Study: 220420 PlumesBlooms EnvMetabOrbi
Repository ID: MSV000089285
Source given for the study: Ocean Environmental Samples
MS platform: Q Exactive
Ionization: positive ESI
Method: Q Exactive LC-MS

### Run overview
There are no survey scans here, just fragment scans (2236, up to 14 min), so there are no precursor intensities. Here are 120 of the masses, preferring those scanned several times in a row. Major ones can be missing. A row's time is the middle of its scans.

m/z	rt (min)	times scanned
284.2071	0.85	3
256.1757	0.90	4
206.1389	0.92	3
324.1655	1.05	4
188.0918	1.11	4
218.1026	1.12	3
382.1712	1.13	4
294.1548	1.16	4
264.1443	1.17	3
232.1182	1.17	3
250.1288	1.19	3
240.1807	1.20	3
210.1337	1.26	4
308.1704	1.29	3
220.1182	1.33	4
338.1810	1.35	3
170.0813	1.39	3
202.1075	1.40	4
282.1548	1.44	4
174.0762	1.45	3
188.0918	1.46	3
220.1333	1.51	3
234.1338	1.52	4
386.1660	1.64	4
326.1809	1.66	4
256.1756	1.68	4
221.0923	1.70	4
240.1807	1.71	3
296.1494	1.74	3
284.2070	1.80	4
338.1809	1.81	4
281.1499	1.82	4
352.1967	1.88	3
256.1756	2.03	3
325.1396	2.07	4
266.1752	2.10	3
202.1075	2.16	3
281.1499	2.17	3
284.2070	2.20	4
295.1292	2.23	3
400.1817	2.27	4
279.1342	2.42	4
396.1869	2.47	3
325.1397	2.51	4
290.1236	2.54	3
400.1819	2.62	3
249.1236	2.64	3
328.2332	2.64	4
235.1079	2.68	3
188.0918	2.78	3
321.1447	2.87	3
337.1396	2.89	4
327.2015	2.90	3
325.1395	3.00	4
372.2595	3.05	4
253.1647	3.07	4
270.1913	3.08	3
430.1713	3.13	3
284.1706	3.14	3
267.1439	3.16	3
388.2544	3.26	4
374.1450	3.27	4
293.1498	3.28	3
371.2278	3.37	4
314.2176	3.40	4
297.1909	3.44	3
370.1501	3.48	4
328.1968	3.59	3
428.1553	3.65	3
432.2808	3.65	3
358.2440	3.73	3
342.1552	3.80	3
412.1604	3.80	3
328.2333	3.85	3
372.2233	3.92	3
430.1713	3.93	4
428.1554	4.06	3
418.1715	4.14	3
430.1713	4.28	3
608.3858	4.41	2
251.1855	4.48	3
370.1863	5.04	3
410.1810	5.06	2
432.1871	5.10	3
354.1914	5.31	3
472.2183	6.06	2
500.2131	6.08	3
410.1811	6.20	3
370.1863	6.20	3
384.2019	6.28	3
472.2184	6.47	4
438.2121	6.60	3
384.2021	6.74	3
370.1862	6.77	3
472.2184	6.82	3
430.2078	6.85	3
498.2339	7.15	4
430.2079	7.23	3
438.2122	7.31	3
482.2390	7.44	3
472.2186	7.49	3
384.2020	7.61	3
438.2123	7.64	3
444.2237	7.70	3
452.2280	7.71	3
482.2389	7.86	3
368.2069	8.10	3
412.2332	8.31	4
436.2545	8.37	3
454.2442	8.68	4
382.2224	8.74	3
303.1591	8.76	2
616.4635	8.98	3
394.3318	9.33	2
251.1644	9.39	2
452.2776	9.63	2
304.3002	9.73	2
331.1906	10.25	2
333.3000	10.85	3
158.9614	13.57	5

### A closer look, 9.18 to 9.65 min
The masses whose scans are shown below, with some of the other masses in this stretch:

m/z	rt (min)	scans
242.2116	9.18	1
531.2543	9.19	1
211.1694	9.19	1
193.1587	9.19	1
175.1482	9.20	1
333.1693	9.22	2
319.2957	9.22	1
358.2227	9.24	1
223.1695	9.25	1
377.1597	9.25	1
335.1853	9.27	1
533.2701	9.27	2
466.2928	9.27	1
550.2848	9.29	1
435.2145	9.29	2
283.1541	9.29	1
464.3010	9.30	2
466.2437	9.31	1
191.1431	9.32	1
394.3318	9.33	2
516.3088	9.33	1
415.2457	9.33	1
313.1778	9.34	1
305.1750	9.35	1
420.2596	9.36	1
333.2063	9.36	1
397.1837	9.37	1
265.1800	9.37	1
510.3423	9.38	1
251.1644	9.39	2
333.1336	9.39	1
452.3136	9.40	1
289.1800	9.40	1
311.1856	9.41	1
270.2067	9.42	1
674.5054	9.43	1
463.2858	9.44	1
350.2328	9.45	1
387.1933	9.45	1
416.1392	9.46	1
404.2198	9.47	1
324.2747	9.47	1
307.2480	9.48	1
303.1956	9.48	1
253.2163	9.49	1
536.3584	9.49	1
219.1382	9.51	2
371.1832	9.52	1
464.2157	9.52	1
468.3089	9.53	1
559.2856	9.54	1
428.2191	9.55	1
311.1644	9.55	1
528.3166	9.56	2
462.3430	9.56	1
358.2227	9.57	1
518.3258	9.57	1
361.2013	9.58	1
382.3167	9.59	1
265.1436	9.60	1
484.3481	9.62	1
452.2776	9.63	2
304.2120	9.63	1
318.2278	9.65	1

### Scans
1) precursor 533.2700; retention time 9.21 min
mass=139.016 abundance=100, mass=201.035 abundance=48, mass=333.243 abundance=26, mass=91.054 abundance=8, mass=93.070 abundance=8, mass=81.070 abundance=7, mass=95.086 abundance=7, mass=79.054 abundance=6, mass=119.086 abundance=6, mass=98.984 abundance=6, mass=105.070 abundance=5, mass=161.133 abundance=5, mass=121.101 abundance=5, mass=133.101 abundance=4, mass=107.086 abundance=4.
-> Small ions: 161.133 C12H17+, 121.101 C9H13+, 119.086 C9H11+, 105.070 C8H9+, 95.086 C7H11+, 93.070 C7H9+, 91.054 C7H7+, 81.070 C6H9+, 79.054 C6H7+. Tentative formulas, best first: C26H46O7PS+ 0.10.

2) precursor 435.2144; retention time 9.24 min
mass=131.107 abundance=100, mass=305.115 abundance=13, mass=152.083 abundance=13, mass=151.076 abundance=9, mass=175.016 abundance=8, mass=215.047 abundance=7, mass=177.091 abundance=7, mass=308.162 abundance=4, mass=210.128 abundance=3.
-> Best ion formula, uncertain: C22H36KO6+. Another ion of the same compound would help confirm this.
Peaks: m/z 131.107 C7H15O2+; m/z 151.076 C9H11O2+; m/z 152.083 C9H12O2+•; m/z 175.016 C8H8KO2+; m/z 177.091 C11H13O2+; m/z 215.047 C11H12KO2+; m/z 305.115 C15H22KO4+

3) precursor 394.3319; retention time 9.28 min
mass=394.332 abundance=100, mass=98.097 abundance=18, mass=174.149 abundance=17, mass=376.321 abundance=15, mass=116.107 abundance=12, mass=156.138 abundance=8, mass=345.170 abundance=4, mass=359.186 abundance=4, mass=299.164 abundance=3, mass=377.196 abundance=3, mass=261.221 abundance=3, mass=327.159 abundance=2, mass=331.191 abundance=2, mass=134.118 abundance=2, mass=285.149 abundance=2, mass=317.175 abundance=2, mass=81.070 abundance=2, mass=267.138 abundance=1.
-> Ion C24H44NO3+, likely [M+H]+ of C24H43NO3; structure open.
Peaks: m/z 81.070 C6H9+; m/z 98.097 C6H12N+; m/z 116.107 C6H14NO+; m/z 134.118 C6H16NO2+; m/z 156.138 C9H18NO+; m/z 174.149 C9H20NO2+; m/z 261.221 C18H29O+; m/z 376.321 C24H42NO2+; m/z 394.332 C24H44NO3+ precursor

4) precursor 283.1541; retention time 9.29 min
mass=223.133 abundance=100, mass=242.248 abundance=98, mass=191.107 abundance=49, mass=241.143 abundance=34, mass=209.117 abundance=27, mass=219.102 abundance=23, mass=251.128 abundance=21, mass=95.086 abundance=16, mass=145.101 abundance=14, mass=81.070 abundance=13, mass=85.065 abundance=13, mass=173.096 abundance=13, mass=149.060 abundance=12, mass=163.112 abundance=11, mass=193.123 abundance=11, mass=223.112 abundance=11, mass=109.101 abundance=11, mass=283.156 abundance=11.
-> Ion C15H23O5+, likely [M+H]+ of C15H22O5; structure open.
Peaks: m/z 81.070 C6H9+; m/z 85.065 C5H9O+; m/z 95.086 C7H11+; m/z 109.101 C8H13+; m/z 145.101 C11H13+; m/z 149.060 C9H9O2+; m/z 163.112 C11H15O+; m/z 173.096 C12H13O+; m/z 191.107 C12H15O2+; m/z 193.123 C12H17O2+; m/z 209.117 C12H17O3+; m/z 219.102 C13H15O3+; m/z 223.133 C13H19O3+; m/z 241.143 C13H21O4+; m/z 251.128 C14H19O4+; m/z 283.156 C15H23O5+ precursor

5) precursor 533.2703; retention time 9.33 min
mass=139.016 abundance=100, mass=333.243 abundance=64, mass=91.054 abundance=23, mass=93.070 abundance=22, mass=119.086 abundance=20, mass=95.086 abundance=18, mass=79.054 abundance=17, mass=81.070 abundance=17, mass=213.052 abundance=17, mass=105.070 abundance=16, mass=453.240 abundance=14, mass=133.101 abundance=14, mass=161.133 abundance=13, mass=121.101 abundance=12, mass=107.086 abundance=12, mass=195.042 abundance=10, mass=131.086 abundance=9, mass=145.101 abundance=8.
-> Small ions: 161.133 C12H17+, 145.101 C11H13+, 133.101 C10H13+, 131.086 C10H11+, 121.101 C9H13+, 119.086 C9H11+, 107.086 C8H11+, 105.070 C8H9+, 95.086 C7H11+, 93.070 C7H9+, 91.054 C7H7+, 81.070 C6H9+, 79.054 C6H7+. Tentative formulas, best first: C26H46O7PS+ 0.11.

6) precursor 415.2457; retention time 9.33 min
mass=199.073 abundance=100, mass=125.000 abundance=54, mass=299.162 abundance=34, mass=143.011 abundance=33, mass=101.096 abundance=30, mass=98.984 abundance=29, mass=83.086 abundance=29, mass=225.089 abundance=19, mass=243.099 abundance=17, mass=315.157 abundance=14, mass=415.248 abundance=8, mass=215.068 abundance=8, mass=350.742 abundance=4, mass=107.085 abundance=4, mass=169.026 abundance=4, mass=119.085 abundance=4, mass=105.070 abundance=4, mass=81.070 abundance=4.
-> Likely bis(2-butoxyethyl) 2-(3-hydroxybutoxy)ethyl phosphate, CCCCOCCOP(=O)(OCCOCCCC)OCCOCCC(C)O or a close isomer (C18H39O8P, [M+H]+). Likely class: Organic phosphoric acids and derivatives.
Peaks: m/z 83.086 C6H11+; m/z 98.984 H4O4P+; m/z 101.096 C6H13O+; m/z 107.085 C8H11+; m/z 125.000 C2H6O4P+; m/z 143.011 C2H8O5P+; m/z 199.073 C6H16O5P+; m/z 215.068 C6H16O6P+; m/z 225.089 C8H18O5P+; m/z 243.099 C8H20O6P+; m/z 299.162 C12H28O6P+; m/z 315.157 C12H28O7P+; m/z 415.248 C18H40O8P+ precursor

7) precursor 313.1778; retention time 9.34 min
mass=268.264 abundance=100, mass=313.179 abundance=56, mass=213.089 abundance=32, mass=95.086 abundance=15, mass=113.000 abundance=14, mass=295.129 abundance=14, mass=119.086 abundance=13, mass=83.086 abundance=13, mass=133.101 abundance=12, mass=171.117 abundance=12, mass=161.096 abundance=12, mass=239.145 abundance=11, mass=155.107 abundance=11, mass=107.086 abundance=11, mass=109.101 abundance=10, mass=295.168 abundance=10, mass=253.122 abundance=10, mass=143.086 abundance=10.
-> Best ion formula, uncertain: C20H25O3+.

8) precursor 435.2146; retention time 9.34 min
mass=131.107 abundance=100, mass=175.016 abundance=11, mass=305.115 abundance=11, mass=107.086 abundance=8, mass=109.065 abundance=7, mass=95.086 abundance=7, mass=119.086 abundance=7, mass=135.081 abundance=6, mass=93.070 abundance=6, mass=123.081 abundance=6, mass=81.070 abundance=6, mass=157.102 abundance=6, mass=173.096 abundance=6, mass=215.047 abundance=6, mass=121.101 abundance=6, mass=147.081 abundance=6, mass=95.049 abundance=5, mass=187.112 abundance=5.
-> Small ions: 157.102 C12H13+, 135.081 C9H11O+, 131.107 C7H15O2+, 123.081 C8H11O+, 121.101 C9H13+, 119.086 C9H11+, 109.065 C7H9O+, 107.086 C8H11+, 95.086 C7H11+, 95.049 C6H7O+, 93.070 C7H9+, 81.070 C6H9+. Tentative formulas, best first: C20H36O8P+ 0.39; C25H32NaO5+ 0.10.

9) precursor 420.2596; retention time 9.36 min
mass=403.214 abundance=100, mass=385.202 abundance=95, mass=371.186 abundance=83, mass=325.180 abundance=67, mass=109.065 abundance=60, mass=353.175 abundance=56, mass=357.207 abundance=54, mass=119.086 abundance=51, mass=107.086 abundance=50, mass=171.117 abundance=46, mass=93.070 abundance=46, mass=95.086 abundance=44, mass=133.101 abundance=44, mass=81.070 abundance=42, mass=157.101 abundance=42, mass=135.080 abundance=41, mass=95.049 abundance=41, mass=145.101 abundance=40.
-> Ion C20H38NO8+, likely [M+NH4]+ of C20H34O8; structure open. A better scan would help confirm this.
Peaks: m/z 81.070 C6H9+; m/z 93.070 C7H9+; m/z 95.049 C6H7O+; m/z 95.086 C7H11+; m/z 107.086 C8H11+; m/z 109.065 C7H9O+; m/z 119.086 C9H11+; m/z 133.101 C10H13+; m/z 135.080 C9H11O+; m/z 145.101 C11H13+; m/z 157.101 C12H13+; m/z 171.117 C13H15+

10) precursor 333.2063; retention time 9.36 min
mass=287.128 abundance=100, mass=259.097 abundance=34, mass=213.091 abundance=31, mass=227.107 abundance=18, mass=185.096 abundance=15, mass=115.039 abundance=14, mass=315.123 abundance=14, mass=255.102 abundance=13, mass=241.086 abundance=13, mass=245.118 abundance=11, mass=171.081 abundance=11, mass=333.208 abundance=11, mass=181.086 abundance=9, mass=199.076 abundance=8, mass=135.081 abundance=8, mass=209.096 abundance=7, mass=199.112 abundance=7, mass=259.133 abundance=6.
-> Best ion formula, uncertain: C20H29O4+. Some main peaks are unassigned, so the spectrum may be mixed.

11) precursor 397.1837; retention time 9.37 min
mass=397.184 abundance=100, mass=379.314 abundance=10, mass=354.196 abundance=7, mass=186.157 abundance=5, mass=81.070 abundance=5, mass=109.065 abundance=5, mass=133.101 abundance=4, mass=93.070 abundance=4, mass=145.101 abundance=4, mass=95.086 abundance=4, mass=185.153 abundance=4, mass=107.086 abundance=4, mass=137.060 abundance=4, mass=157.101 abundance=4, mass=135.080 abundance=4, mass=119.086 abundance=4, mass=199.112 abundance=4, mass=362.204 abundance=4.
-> Ion C18H30NaO8+, likely [M+Na]+ of C18H30O8; structure open. Another ion of the same compound would help confirm this.
Peaks: m/z 81.070 C6H9+; m/z 93.070 C7H9+; m/z 95.086 C7H11+; m/z 107.086 C8H11+; m/z 109.065 C7H9O+; m/z 119.086 C9H11+; m/z 133.101 C10H13+; m/z 135.080 C9H11O+; m/z 137.060 C8H9O2+; m/z 145.101 C11H13+; m/z 157.101 C12H13+; m/z 185.153 C11H21O2+; m/z 199.112 C14H15O+; m/z 397.184 C18H30NaO8+ precursor

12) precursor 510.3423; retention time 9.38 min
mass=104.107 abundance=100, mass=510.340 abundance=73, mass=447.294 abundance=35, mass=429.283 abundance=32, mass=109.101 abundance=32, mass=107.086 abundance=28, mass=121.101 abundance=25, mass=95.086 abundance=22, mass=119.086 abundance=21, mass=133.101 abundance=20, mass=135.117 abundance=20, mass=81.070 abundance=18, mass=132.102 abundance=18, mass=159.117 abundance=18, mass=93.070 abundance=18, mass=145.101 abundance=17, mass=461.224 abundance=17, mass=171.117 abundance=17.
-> Small ions: 171.117 C13H15+, 159.117 C12H15+, 145.101 C11H13+, 135.117 C10H15+, 133.101 C10H13+, 132.102 C6H14NO2+, 121.101 C9H13+, 119.086 C9H11+, 109.101 C8H13+, 107.086 C8H11+, 104.107 C5H14NO+, 95.086 C7H11+, 93.070 C7H9+, 81.070 C6H9+.

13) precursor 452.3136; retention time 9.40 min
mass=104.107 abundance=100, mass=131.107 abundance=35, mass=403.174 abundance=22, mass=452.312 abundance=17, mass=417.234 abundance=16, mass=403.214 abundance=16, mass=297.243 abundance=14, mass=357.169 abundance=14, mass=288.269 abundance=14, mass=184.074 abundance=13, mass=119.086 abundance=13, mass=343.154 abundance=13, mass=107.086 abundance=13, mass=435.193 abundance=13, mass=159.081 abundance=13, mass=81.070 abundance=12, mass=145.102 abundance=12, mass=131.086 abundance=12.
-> A weak lead: LPC O-14:1, C22H46NO6P, [M+H]+.
Peaks: m/z 81.070 C6H9+; m/z 104.107 C5H14NO+; m/z 107.086 C8H11+; m/z 119.086 C9H11+; m/z 131.086 C10H11+; m/z 131.107 C7H15O2+; m/z 145.102 C11H13+; m/z 159.081 C11H11O+; m/z 184.074 C5H15NO4P+; m/z 288.269 C20H34N+; m/z 297.243 C18H33O3+; m/z 452.312 C22H47NO6P+ precursor

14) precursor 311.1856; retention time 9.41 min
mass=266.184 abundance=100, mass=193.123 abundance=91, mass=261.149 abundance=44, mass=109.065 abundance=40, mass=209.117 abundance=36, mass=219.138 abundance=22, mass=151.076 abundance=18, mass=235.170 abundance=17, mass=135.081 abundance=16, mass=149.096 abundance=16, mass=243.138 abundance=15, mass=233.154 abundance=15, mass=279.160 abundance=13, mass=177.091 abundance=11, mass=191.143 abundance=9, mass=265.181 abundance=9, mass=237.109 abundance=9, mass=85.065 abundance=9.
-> Ion C17H27O5+, likely [M+H]+ of C17H26O5; structure open.
Peaks: m/z 85.065 C5H9O+; m/z 109.065 C7H9O+; m/z 135.081 C9H11O+; m/z 149.096 C10H13O+; m/z 151.076 C9H11O2+; m/z 177.091 C11H13O2+; m/z 191.143 C13H19O+; m/z 193.123 C12H17O2+; m/z 209.117 C12H17O3+; m/z 219.138 C14H19O2+; m/z 233.154 C15H21O2+; m/z 235.170 C15H23O2+; m/z 243.138 C16H19O2+; m/z 261.149 C16H21O3+; m/z 265.181 C16H25O3+; m/z 279.160 C16H23O4+

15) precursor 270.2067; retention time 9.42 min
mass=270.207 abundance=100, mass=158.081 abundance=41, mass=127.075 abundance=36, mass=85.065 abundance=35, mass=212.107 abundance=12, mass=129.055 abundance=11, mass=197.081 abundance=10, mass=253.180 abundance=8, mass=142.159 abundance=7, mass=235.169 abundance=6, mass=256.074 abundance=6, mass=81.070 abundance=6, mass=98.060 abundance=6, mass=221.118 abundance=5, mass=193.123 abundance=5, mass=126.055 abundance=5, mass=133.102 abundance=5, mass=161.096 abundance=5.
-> Best ion formula, uncertain: C15H28NO3+.
Peaks: m/z 81.070 C6H9+; m/z 85.065 C5H9O+; m/z 98.060 C5H8NO+; m/z 126.055 C6H8NO2+; m/z 127.075 C7H11O2+; m/z 129.055 C6H9O3+; m/z 133.102 C10H13+; m/z 142.159 C9H20N+; m/z 158.081 C7H12NO3+; m/z 193.123 C12H17O2+; m/z 235.169 C15H23O2+; m/z 253.180 C15H25O3+; m/z 270.207 C15H28NO3+ precursor

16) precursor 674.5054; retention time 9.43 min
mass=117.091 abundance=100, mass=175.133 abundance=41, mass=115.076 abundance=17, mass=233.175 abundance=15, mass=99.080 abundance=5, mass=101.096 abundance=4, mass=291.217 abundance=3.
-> [M+NH4]+ of C33H68O12, probably PPG (11), CC(O)COC(C)COC(C)COC(C)COC(C)COC(C)COC(C)COC(C)COC(C)COC(C)COC(C)CO. Likely class: Organooxygen compounds.
Peaks: m/z 99.080 C6H11O+; m/z 101.096 C6H13O+; m/z 115.076 C6H11O2+; m/z 117.091 C6H13O2+; m/z 175.133 C9H19O3+; m/z 233.175 C12H25O4+
Structure candidates for C33H68O12 [M+NH4]+, most likely first: 71% PPG (11), CC(O)COC(C)COC(C)COC(C)COC(C)COC(C)COC(C)COC(C)COC(C)COC(C)COC(C)CO; 29% something else

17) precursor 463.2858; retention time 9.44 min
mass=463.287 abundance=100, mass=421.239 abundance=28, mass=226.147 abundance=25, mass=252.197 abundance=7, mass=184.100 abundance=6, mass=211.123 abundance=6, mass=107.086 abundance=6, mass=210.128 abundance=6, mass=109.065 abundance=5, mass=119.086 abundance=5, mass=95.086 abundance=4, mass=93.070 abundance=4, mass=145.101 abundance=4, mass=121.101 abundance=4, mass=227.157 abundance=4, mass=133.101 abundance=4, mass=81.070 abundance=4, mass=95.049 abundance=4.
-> Precursor loses C3H6 to 421.239. Small ions: 145.101 C11H13+, 133.101 C10H13+, 121.101 C9H13+, 119.086 C9H11+, 109.065 C7H9O+, 107.086 C8H11+, 95.086 C7H11+, 95.049 C6H7O+, 93.070 C7H9+, 81.070 C6H9+.

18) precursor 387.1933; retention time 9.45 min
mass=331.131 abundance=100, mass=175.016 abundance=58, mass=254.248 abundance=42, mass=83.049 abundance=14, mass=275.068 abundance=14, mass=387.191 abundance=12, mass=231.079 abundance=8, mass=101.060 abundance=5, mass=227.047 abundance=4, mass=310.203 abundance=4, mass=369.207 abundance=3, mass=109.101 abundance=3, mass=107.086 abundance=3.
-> Ion C21H27N2O5+, likely [M+H]+ of C21H26N2O5; structure open.

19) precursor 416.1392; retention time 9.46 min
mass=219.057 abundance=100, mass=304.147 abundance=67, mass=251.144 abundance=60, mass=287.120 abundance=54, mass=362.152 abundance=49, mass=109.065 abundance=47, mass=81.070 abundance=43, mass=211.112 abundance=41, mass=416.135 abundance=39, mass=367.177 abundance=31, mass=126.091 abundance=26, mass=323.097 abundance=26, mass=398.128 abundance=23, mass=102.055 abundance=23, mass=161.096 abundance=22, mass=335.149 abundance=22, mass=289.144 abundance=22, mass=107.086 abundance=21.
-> Ion C20H28Cl2NO4+, likely [M+H]+ of C20H27Cl2NO4; structure open.
Peaks: m/z 81.070 C6H9+; m/z 102.055 C4H8NO2+; m/z 107.086 C8H11+; m/z 109.065 C7H9O+; m/z 126.091 C7H12NO+; m/z 161.096 C11H13O+; m/z 211.112 C15H15O+; m/z 219.057 C13H12ClO+; m/z 251.144 C18H19O+; m/z 287.120 C18H20ClO+; m/z 289.144 C17H21O4+; m/z 304.147 C18H23ClNO+; m/z 323.097 C18H21Cl2O+; m/z 362.152 C20H25ClNO3+; m/z 416.135 C20H28Cl2NO4+ precursor

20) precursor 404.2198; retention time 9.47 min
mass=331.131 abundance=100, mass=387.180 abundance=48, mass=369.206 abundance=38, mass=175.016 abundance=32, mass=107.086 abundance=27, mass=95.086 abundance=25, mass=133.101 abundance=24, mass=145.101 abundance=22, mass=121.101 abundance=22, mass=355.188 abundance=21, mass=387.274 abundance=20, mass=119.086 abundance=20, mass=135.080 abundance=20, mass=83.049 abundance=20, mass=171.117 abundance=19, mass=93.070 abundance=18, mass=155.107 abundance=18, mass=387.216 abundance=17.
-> Appears at about the same time as scan 18, and the two masses fit one molecule, C21H26N2O5, as [M+H]+ there and [M+NH4]+ here. Going by this scan only: Small ions: 171.117 C13H15+, 155.107 C9H15O2+, 145.101 C11H13+, 135.080 C9H11O+, 133.101 C10H13+, 121.101 C9H13+, 119.086 C9H11+, 107.086 C8H11+, 95.086 C7H11+, 93.070 C7H9+, 83.049 C5H7O+. Tentative formulas, best first: C19H35NO6P+ 0.12.

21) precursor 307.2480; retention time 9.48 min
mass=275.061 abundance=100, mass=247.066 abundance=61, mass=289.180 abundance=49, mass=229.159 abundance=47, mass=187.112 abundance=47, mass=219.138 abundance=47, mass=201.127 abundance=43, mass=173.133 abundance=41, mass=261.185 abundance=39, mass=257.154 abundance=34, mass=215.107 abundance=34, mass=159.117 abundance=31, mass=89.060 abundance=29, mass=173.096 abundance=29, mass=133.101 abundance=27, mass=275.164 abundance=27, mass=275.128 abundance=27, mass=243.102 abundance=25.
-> Ion formula C16H35O5+; adduct and structure open. A better scan would help confirm this. Some main peaks are unassigned, so the spectrum may be mixed.

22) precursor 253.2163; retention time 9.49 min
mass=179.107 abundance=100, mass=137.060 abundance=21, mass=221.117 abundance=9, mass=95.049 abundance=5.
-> Best ion formula, uncertain: C16H29O2+. A better scan would help confirm this. Some main peaks are unassigned, so the spectrum may be mixed.

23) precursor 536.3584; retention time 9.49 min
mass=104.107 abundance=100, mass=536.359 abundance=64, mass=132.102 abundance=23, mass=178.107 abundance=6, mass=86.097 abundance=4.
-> Ion formula C30H50NO7+; adduct and structure open. A better scan would help confirm this.
Peaks: m/z 86.097 C5H12N+; m/z 104.107 C5H14NO+; m/z 132.102 C6H14NO2+; m/z 178.107 C7H16NO4+; m/z 536.359 C30H50NO7+ precursor

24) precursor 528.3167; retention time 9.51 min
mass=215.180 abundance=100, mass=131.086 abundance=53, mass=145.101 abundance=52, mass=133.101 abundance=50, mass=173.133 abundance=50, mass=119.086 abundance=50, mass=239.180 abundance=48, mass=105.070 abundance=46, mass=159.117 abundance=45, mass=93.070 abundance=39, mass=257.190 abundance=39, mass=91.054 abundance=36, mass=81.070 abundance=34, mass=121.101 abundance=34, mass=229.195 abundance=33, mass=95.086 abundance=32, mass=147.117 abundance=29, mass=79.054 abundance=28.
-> Best ion formula, uncertain: C27H46NO9+.
Peaks: m/z 79.054 C6H7+; m/z 81.070 C6H9+; m/z 91.054 C7H7+; m/z 93.070 C7H9+; m/z 95.086 C7H11+; m/z 105.070 C8H9+; m/z 119.086 C9H11+; m/z 121.101 C9H13+; m/z 131.086 C10H11+; m/z 133.101 C10H13+; m/z 145.101 C11H13+; m/z 147.117 C11H15+; m/z 159.117 C12H15+; m/z 173.133 C13H17+; m/z 215.180 C16H23+; m/z 229.195 C17H25+; m/z 239.180 C18H23+; m/z 257.190 C18H25O+

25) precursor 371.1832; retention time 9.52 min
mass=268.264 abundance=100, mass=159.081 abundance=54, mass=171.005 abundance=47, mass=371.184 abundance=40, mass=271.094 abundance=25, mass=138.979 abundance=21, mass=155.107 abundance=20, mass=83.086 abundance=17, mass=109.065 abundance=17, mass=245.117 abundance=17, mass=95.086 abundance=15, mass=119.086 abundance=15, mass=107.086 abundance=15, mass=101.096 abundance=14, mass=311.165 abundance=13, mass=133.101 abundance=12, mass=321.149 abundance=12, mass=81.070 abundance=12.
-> Ion formula C20H28NaO5+; adduct and structure open. Another ion of the same compound would help confirm this.
Peaks: m/z 81.070 C6H9+; m/z 83.086 C6H11+; m/z 95.086 C7H11+; m/z 101.096 C6H13O+; m/z 107.086 C8H11+; m/z 109.065 C7H9O+; m/z 119.086 C9H11+; m/z 133.101 C10H13+; m/z 155.107 C9H15O2+; m/z 159.081 C11H11O+; m/z 245.117 C15H17O3+; m/z 271.094 C14H16NaO4+; m/z 311.165 C20H23O3+; m/z 371.184 C20H28NaO5+ precursor

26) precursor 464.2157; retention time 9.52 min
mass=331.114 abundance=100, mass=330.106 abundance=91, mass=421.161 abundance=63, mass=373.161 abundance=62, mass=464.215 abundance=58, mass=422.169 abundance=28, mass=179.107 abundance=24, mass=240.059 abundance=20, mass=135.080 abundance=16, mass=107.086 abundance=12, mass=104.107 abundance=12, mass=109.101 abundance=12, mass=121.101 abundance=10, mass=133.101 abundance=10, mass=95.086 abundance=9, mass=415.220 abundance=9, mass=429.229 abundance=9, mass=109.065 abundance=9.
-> Precursor loses C3H6 to 422.169. Small ions: 135.080 C9H11O+, 133.101 C10H13+, 121.101 C9H13+, 109.101 C8H13+, 109.065 C7H9O+, 107.086 C8H11+, 104.107 C5H14NO+, 95.086 C7H11+.

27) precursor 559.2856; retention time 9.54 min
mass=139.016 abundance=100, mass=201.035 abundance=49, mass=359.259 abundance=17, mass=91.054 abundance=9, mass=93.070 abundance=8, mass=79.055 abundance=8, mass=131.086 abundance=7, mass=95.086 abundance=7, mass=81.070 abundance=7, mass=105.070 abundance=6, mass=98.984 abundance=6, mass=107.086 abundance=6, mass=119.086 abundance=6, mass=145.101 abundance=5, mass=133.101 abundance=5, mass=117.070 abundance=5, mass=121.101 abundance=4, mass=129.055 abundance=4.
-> Best ion formula, uncertain: C28H48O7PS+.
Peaks: m/z 79.055 C6H7+; m/z 81.070 C6H9+; m/z 91.054 C7H7+; m/z 93.070 C7H9+; m/z 95.086 C7H11+; m/z 98.984 H4O4P+; m/z 105.070 C8H9+; m/z 107.086 C8H11+; m/z 117.070 C9H9+; m/z 119.086 C9H11+; m/z 131.086 C10H11+; m/z 133.101 C10H13+; m/z 139.016 C3H8O4P+; m/z 145.101 C11H13+; m/z 359.259 C23H35O3+

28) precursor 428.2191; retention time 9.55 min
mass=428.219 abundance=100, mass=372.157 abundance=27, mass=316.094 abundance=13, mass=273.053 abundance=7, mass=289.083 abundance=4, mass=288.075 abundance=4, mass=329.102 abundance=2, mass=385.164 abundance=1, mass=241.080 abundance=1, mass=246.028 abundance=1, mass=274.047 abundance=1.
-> Precursor loses C4H8 to 372.157. Tentative formulas, best first: C24H34N3S2+ 0.61. Top candidate: [M+H]+ of C24H33N3S2. Assuming C24H34N3S2+: peaks explained: 372.157 C20H26N3S2+, 316.094 C16H18N3S2+, 289.083 C15H17N2S2+.

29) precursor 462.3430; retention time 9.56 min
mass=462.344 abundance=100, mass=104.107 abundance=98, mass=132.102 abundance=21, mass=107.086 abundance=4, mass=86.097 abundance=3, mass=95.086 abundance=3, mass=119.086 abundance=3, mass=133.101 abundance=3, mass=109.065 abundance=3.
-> [M+H]+ of C24H47NO7; a weak lead is LDGCC 14:0, CCCCCCCCCCCCCC(=O)OCC(O)COC(OCC[N+](C)(C)C)C(=O)[O-] or something close to it.
Peaks: m/z 104.107 C5H14NO+; m/z 132.102 C6H14NO2+; m/z 462.344 C24H48NO7+ precursor
Structure candidates for C24H47NO7 [M+H]+, most likely first: 43% LDGCC 14:0, CCCCCCCCCCCCCC(=O)OCC(O)COC(OCC[N+](C)(C)C)C(=O)[O-]; 57% something else

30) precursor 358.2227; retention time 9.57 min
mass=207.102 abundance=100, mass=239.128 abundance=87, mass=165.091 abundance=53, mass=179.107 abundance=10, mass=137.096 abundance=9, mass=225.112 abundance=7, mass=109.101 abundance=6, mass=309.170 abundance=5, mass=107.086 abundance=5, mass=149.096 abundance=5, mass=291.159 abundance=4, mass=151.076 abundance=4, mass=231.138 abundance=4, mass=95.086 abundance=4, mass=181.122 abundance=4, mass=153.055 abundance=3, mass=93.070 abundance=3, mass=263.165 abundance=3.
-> Ion C18H32NO6+, likely [M+NH4]+ of C18H28O6; structure open.
Peaks: m/z 107.086 C8H11+; m/z 109.101 C8H13+; m/z 137.096 C9H13O+; m/z 149.096 C10H13O+; m/z 151.076 C9H11O2+; m/z 165.091 C10H13O2+; m/z 179.107 C11H15O2+; m/z 225.112 C12H17O4+; m/z 231.138 C15H19O2+; m/z 239.128 C13H19O4+; m/z 291.159 C17H23O4+; m/z 309.170 C17H25O5+

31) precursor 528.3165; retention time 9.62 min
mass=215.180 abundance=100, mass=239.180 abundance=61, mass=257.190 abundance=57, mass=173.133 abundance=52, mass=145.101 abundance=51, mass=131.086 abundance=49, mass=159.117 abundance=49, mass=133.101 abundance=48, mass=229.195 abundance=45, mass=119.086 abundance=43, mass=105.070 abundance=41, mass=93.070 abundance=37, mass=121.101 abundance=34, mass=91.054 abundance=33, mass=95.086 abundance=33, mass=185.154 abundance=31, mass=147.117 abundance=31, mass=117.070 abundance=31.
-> Best ion formula, uncertain: C27H46NO9+.
Peaks: m/z 91.054 C7H7+; m/z 93.070 C7H9+; m/z 95.086 C7H11+; m/z 105.070 C8H9+; m/z 117.070 C9H9+; m/z 119.086 C9H11+; m/z 121.101 C9H13+; m/z 131.086 C10H11+; m/z 133.101 C10H13+; m/z 145.101 C11H13+; m/z 147.117 C11H15+; m/z 159.117 C12H15+; m/z 173.133 C13H17+; m/z 185.154 C11H21O2+; m/z 215.180 C16H23+; m/z 229.195 C17H25+; m/z 239.180 C18H23+; m/z 257.190 C18H25O+

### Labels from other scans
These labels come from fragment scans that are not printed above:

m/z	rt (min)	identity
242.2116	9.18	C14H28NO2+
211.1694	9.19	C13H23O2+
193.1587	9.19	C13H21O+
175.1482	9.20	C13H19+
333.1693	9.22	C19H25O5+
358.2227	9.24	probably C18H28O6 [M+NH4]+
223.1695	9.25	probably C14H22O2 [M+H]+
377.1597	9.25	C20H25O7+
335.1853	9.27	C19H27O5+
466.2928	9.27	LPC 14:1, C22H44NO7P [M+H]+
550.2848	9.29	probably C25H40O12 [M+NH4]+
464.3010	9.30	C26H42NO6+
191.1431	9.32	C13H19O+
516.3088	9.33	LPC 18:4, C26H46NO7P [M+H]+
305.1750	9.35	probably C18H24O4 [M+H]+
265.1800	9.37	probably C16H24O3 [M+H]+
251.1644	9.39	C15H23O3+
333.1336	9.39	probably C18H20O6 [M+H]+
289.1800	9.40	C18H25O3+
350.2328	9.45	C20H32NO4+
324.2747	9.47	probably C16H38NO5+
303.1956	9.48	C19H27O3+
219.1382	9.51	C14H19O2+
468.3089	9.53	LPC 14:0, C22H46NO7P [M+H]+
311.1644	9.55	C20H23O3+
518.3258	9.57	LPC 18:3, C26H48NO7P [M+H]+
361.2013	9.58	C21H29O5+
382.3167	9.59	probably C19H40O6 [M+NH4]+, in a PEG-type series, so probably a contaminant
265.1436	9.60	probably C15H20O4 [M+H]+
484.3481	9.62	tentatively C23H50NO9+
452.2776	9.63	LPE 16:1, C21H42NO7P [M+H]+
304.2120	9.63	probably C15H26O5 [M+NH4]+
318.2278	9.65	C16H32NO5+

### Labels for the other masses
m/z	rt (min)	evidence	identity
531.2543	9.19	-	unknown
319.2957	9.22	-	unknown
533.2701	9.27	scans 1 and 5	unknown
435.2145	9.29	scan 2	tentatively C22H36KO6+
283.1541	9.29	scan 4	probably C15H22O5 [M+H]+
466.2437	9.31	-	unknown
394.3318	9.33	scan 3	probably C24H43NO3 [M+H]+
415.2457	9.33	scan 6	likely bis(2-butoxyethyl) 2-(3-hydroxybutoxy)ethyl phosphate or an isomer, C18H39O8P [M+H]+, usually a lab contaminant
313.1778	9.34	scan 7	tentatively C20H25O3+
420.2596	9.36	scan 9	probably C20H34O8 [M+NH4]+
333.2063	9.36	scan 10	tentatively C20H29O4+ (the spectrum may be mixed)
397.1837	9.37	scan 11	probably C18H30O8 [M+Na]+
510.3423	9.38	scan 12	unknown
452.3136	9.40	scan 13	tentatively LPC O-14:1, C22H46NO6P [M+H]+
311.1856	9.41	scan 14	probably C17H26O5 [M+H]+
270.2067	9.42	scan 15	tentatively C15H28NO3+
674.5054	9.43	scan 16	likely PPG (11), C33H68O12 [M+NH4]+, usually a lab contaminant
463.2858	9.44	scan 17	unknown
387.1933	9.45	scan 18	probably C21H26N2O5 [M+H]+
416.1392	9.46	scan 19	probably C20H27Cl2NO4 [M+H]+
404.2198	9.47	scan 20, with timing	probably [M+NH4]+ of the molecule that gives 387.1933 (C21H26N2O5)
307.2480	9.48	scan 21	probably C16H35O5+ (the spectrum may be mixed)
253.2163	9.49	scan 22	tentatively C16H29O2+ (the spectrum may be mixed)
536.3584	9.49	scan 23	probably C30H50NO7+
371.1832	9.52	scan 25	probably C20H28NaO5+
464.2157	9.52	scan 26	unknown
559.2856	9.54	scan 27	tentatively C28H48O7PS+
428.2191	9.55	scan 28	unknown
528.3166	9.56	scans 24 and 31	tentatively C27H46NO9+
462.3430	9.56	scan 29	tentatively LDGCC 14:0 or an isomer, C24H47NO7 [M+H]+
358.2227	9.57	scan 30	probably C18H28O6 [M+NH4]+

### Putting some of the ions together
- At 9.45 min, 2 masses probably come from one molecule, C21H26N2O5: 387.1933 [M+H]+ and 404.2198 [M+NH4]+.